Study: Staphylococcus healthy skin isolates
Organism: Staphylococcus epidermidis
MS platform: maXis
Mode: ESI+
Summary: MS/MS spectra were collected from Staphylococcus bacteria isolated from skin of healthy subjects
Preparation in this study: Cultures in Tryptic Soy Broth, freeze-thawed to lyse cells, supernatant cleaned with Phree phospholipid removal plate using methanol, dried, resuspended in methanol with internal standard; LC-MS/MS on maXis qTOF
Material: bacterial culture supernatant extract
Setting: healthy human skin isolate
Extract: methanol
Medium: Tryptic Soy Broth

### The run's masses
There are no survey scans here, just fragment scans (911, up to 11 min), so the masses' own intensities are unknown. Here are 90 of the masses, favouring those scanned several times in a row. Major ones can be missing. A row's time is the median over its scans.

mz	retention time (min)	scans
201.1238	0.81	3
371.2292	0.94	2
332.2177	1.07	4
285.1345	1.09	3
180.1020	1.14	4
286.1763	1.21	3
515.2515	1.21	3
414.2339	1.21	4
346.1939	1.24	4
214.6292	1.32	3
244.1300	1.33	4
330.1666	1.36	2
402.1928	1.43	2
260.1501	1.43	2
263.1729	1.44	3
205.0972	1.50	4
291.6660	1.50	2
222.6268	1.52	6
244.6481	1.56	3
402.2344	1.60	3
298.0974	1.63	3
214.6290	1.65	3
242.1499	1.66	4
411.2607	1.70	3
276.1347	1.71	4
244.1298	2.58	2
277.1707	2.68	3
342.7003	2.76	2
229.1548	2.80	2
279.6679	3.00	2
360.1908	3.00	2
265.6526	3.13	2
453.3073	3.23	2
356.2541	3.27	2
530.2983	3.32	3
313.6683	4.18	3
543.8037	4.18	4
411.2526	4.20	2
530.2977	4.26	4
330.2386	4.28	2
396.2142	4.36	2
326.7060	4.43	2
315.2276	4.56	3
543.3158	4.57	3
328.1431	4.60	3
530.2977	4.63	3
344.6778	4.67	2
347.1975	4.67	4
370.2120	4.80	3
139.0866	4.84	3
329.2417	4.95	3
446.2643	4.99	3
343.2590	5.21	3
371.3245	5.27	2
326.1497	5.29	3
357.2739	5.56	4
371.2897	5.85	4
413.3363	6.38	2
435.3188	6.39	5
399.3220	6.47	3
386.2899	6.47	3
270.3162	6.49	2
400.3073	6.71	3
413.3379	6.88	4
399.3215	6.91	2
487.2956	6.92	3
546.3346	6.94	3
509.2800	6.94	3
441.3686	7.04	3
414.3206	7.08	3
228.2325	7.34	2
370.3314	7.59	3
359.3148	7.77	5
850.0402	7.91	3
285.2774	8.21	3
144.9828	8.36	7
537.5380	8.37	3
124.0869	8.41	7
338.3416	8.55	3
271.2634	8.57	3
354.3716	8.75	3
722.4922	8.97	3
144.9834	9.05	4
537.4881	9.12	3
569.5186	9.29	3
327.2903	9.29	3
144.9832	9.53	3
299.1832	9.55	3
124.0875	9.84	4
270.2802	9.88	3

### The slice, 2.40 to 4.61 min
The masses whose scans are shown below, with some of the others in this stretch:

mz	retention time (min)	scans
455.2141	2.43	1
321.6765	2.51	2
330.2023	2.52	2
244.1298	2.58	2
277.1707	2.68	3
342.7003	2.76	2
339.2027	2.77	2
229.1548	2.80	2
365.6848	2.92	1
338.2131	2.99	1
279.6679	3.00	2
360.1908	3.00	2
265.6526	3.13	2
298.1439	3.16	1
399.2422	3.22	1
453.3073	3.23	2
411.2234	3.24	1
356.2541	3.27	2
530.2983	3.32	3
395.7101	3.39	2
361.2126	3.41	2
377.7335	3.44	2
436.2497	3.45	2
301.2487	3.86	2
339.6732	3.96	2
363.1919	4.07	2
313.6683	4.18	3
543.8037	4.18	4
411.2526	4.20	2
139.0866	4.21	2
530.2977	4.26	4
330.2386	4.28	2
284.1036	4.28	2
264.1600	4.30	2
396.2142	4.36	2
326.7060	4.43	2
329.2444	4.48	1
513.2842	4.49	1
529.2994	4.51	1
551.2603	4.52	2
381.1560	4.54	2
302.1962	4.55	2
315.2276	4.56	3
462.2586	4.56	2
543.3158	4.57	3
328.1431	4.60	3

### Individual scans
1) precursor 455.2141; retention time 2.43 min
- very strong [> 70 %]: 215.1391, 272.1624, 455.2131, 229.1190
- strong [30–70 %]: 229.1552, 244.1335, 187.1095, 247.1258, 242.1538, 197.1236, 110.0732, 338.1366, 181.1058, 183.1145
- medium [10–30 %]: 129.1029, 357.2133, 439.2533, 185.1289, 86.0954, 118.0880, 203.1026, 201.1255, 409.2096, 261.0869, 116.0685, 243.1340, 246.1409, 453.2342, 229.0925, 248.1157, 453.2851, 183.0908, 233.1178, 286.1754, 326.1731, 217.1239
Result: Composition C20H31N4O8+; not identified further. This scan alone may not settle the call.
Fragment ions:
  86.0954: C5H12N+
  118.0880: C5H12NO2+
  129.1029: C6H13N2O+
  183.0908: C12H11N2+
  183.1145: C9H15N2O2+
  185.1289: C9H17N2O2+
  187.1095: C8H15N2O3+
  197.1236: C5H17N4O4+
  203.1026: C8H15N2O4+
  215.1391: C10H19N2O3+
  217.1239: C14H17O2+
  229.1190: C10H17N2O4+
  229.1552: C11H21N2O3+
  233.1178: C14H17O3+
  242.1538: C16H20NO+
  243.1340: C11H19N2O4+
  244.1335: C15H18NO2+
  247.1258: C17H15N2+
  261.0869: C13H13N2O4+ (C7H18N2O4 lost)
  286.1754: C13H24N3O4+ (C7H7NO4 lost)
  326.1731: C15H24N3O5+ (C5H7NO3 lost)
  338.1366: C15H20N3O6+ (C5H11NO2 lost)
  357.2133: C16H29N4O5+ (C4H2O3 lost)
  409.2096: C19H29N4O6+ (CH2O2 lost)
  455.2131: C20H31N4O8+ (precursor)

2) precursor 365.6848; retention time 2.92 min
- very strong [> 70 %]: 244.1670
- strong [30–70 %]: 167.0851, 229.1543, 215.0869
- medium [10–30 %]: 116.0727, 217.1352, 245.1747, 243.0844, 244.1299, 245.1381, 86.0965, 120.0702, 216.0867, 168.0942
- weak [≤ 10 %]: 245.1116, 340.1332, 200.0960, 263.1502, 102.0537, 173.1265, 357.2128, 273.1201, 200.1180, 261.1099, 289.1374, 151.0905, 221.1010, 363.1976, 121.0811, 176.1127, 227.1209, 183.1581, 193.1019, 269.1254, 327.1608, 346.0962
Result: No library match. Formula: undetermined. Low-mass fragments fit 102.0537 C4H8NO2+, 86.0965 C5H12N+.

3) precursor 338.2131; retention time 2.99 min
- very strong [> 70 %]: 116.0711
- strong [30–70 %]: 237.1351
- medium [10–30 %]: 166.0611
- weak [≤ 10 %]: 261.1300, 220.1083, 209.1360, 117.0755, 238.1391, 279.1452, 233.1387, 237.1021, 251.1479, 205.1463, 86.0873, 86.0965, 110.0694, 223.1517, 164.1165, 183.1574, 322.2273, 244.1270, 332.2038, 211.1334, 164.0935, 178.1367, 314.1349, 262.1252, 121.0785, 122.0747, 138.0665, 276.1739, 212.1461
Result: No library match. Tentative formulas, best first: C15H32NO7+ 0.09. Low-mass fragments fit 116.0711 C5H10NO2+.

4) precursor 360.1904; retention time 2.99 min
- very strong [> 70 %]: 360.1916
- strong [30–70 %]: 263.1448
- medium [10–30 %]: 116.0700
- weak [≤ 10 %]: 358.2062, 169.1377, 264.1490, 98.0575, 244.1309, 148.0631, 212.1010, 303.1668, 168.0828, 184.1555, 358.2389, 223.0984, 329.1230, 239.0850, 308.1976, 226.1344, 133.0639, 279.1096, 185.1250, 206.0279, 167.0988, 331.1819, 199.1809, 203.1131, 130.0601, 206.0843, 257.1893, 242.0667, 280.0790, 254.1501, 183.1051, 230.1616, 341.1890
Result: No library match. Tentative formulas, best first: C19H26N3O4+ 0.18. Low-mass fragments fit 116.0700 C5H10NO2+.

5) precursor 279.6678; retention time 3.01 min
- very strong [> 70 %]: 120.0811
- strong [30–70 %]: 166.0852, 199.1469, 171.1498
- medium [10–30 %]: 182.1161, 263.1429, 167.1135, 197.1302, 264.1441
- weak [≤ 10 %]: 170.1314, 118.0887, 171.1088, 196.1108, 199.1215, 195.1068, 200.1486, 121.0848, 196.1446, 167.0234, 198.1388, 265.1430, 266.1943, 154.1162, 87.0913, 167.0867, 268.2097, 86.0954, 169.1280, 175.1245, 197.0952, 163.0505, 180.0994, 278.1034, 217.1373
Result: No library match. Formula: undetermined.

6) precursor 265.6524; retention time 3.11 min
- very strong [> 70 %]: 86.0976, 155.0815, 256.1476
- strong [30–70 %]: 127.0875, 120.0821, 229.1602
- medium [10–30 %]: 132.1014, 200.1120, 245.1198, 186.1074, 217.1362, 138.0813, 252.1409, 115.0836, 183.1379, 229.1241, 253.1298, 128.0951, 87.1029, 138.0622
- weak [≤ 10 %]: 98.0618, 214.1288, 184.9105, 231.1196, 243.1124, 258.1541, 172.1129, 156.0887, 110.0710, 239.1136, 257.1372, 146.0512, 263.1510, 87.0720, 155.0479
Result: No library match. Formula: undetermined.

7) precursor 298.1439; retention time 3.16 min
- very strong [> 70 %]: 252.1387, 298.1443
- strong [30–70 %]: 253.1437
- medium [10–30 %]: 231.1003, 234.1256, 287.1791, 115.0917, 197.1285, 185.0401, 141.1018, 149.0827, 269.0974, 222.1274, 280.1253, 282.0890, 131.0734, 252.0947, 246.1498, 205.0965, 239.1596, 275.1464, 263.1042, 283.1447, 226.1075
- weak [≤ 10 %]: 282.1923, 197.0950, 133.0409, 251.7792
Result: Best ion formula, uncertain: C18H20NO3+.
Fragment ions:
  197.0950: C14H13O+ (C4H7NO2 lost)
  222.1274: C16H16N+ (C2H4O3 lost)
  231.1003: C14H15O3+ (C4H5N lost)
  252.1387: C17H18NO+ (CH2O2 lost)
  263.1042: C18H15O2+ (H2O + NH3 lost)
  298.1443: C18H20NO3+ (precursor)

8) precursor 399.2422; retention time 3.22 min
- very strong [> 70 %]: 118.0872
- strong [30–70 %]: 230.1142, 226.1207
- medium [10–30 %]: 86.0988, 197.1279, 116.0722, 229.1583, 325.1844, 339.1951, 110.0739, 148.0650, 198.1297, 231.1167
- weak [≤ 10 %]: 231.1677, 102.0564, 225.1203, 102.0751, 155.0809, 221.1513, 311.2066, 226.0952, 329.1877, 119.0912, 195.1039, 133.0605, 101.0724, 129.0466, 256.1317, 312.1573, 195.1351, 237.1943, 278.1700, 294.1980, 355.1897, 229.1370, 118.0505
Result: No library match. Tentative formulas, best first: C19H32N6NaO2+ 0.22. Low-mass fragments fit 118.0872 C5H12NO2+, 116.0722 C5H10NO2+, 102.0564 C4H8NO2+, 101.0724 C4H9N2O+.

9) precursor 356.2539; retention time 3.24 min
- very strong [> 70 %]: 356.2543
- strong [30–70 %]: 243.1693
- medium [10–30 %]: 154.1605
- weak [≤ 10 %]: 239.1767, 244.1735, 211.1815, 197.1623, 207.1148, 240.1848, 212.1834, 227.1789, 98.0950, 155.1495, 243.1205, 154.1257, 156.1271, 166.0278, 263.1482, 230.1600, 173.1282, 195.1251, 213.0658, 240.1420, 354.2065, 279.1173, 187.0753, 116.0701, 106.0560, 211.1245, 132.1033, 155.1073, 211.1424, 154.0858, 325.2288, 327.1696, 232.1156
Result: C18H34N3O4+; most likely C18H33N3O4 as [M+H]+. No structure assigned. Likely class: Carboxylic acids and derivatives. This scan alone may not settle the call.
Fragment ions:
  98.0950: C6H12N+
  154.1605: C10H20N+
  211.1815: C12H23N2O+ (C6H11NO3 lost)
  227.1789: C17H23+
  239.1767: C13H23N2O2+ (C5H11NO2 lost)
  243.1693: C12H23N2O3+ (C6H11NO lost)
  356.2543: C18H34N3O4+ (precursor)

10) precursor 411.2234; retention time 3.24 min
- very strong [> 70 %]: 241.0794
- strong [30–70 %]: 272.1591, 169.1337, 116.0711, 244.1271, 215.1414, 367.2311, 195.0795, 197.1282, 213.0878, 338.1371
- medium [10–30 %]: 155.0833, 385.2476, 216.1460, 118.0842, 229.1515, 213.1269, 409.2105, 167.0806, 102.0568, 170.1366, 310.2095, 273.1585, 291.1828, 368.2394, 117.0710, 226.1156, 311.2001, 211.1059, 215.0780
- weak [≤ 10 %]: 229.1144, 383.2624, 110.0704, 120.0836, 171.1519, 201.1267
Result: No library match. Formula: undetermined. Low-mass fragments fit 116.0711 C5H10NO2+, 102.0568 C4H8NO2+.

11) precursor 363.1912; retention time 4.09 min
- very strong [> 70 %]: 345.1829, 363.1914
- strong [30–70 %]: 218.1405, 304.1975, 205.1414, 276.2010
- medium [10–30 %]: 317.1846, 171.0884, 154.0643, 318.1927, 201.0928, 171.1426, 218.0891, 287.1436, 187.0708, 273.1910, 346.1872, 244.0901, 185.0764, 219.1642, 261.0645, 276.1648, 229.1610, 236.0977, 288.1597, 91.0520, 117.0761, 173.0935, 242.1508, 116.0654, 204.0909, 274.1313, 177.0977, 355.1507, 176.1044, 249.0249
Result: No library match. Formula: undetermined. Precursor loses H2O to 345.1829, CH2O2 to 317.1846, C2H5NO2 to 288.1597.

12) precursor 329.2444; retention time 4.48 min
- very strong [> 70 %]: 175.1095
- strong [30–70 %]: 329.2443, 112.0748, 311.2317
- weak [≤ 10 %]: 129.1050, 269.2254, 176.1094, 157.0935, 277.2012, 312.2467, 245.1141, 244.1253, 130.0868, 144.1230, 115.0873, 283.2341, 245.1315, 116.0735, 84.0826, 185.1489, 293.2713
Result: C17H33N2O4+; most likely C17H32N2O4 as [M+H]+. No structure assigned. Likely class: Carboxylic acids and derivatives.
Fragment ions:
  112.0748: C6H10NO+
  175.1095: C7H15N2O3+ (C10H18O lost)
  269.2254: C15H29N2O2+ (C2H4O2 lost)
  311.2317: C17H31N2O3+ (H2O lost)
Possible structures for C17H32N2O4 [M+H]+ (probability):
  CCCCCCCCCC(=O)NC(CCCNC(C)=O)C(=O)O (in silico), p=0.13
  CCCCCCCCCC(=O)NCCCC(NC(C)=O)C(=O)O (in silico), p=0.10
  something else, p=0.77

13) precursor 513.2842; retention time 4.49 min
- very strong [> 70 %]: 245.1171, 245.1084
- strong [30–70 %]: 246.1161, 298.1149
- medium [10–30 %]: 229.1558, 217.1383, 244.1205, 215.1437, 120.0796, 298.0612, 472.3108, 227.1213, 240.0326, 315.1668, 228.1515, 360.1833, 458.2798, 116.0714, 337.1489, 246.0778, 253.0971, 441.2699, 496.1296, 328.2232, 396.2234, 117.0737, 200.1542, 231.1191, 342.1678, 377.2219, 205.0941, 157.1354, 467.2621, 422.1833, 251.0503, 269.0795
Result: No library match. Formula: undetermined. Low-mass fragments fit 157.1354 C8H17N2O+, 116.0714 C5H10NO2+.

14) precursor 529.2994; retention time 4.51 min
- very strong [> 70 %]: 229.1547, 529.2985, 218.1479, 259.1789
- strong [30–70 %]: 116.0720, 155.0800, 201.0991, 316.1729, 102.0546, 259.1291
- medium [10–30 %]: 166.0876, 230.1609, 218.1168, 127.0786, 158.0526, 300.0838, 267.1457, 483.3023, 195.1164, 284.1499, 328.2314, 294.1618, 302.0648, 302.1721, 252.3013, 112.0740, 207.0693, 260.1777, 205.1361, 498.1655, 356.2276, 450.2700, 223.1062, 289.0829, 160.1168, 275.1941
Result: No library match. Formula: undetermined. Low-mass fragments fit 116.0720 C5H10NO2+, 102.0546 C4H8NO2+.

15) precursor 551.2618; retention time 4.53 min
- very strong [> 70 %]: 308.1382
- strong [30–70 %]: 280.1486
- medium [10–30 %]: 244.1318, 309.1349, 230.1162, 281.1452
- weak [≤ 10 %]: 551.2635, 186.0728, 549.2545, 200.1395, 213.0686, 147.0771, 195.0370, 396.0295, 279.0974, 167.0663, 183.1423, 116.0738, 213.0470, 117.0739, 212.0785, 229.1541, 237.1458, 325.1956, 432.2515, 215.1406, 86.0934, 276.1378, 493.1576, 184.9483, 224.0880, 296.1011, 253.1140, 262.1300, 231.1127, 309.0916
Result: C28H35N6O6+; most likely C28H34N6O6 as [M+H]+. No structure assigned. Likely class: Carboxylic acids and derivatives. This scan alone may not settle the call.
Fragment ions:
  147.0771: C5H11N2O3+
  186.0728: C3H12N3O6+
  200.1395: C9H18N3O2+
  213.0686: C17H9+
  280.1486: C10H22N3O6+
  281.1452: C9H21N4O6+
  551.2635: C28H35N6O6+ (precursor)

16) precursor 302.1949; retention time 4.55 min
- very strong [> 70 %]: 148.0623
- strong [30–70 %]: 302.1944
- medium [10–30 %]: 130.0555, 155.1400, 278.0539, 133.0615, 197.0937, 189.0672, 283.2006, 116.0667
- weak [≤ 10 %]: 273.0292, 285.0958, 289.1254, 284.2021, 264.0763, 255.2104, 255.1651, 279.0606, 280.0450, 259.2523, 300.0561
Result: Best ion formula, uncertain: C15H28NO5+. This scan alone may not settle the call.

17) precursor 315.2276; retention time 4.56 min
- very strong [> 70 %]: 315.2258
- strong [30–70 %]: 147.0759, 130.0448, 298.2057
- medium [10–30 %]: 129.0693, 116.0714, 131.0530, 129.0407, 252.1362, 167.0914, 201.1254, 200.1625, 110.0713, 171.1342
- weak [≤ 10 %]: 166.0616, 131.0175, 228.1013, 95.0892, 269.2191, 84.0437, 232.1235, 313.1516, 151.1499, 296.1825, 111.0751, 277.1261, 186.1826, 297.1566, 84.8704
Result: C16H31N2O4+; most likely C16H30N2O4 as [M+H]+. No structure assigned.

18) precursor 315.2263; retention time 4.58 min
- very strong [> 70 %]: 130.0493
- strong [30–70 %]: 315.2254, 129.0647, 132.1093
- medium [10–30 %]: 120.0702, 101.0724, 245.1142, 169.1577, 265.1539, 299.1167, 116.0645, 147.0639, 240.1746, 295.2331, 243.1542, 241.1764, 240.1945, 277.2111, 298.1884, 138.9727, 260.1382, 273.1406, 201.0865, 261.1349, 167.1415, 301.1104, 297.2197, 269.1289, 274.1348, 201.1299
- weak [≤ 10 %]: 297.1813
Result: Best ion formula, uncertain: C16H31N2O4+. This scan alone may not settle the call.

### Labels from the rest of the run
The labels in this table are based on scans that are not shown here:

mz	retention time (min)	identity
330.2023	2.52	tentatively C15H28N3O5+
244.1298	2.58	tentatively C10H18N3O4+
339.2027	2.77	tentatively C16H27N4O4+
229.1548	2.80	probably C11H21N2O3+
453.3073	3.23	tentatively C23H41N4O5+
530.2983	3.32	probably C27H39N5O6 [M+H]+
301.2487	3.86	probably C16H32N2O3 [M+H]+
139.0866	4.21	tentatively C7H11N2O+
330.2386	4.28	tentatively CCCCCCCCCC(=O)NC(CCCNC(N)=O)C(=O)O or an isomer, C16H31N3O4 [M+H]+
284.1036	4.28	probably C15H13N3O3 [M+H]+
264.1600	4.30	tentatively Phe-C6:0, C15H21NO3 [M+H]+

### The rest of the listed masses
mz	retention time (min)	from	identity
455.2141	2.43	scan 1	probably C20H31N4O8+
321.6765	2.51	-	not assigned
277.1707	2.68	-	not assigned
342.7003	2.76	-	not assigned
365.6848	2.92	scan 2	not assigned
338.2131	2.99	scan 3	not assigned
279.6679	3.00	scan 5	not assigned
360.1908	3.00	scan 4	not assigned
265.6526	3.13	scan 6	not assigned
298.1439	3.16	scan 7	tentatively C18H20NO3+
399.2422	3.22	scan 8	not assigned
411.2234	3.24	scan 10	not assigned
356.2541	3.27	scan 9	probably C18H33N3O4 [M+H]+
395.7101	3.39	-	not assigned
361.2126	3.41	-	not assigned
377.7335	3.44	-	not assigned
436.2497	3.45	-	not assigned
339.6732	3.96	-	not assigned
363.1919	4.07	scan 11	not assigned
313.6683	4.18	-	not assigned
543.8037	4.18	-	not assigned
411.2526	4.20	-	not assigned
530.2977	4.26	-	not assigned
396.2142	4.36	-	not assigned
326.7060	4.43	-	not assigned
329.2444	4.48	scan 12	probably C17H32N2O4 [M+H]+
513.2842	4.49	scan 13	not assigned
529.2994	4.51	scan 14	not assigned
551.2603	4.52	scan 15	probably C28H34N6O6 [M+H]+
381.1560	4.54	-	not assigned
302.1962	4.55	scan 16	tentatively C15H28NO5+
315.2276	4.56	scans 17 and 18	probably C16H30N2O4 [M+H]+
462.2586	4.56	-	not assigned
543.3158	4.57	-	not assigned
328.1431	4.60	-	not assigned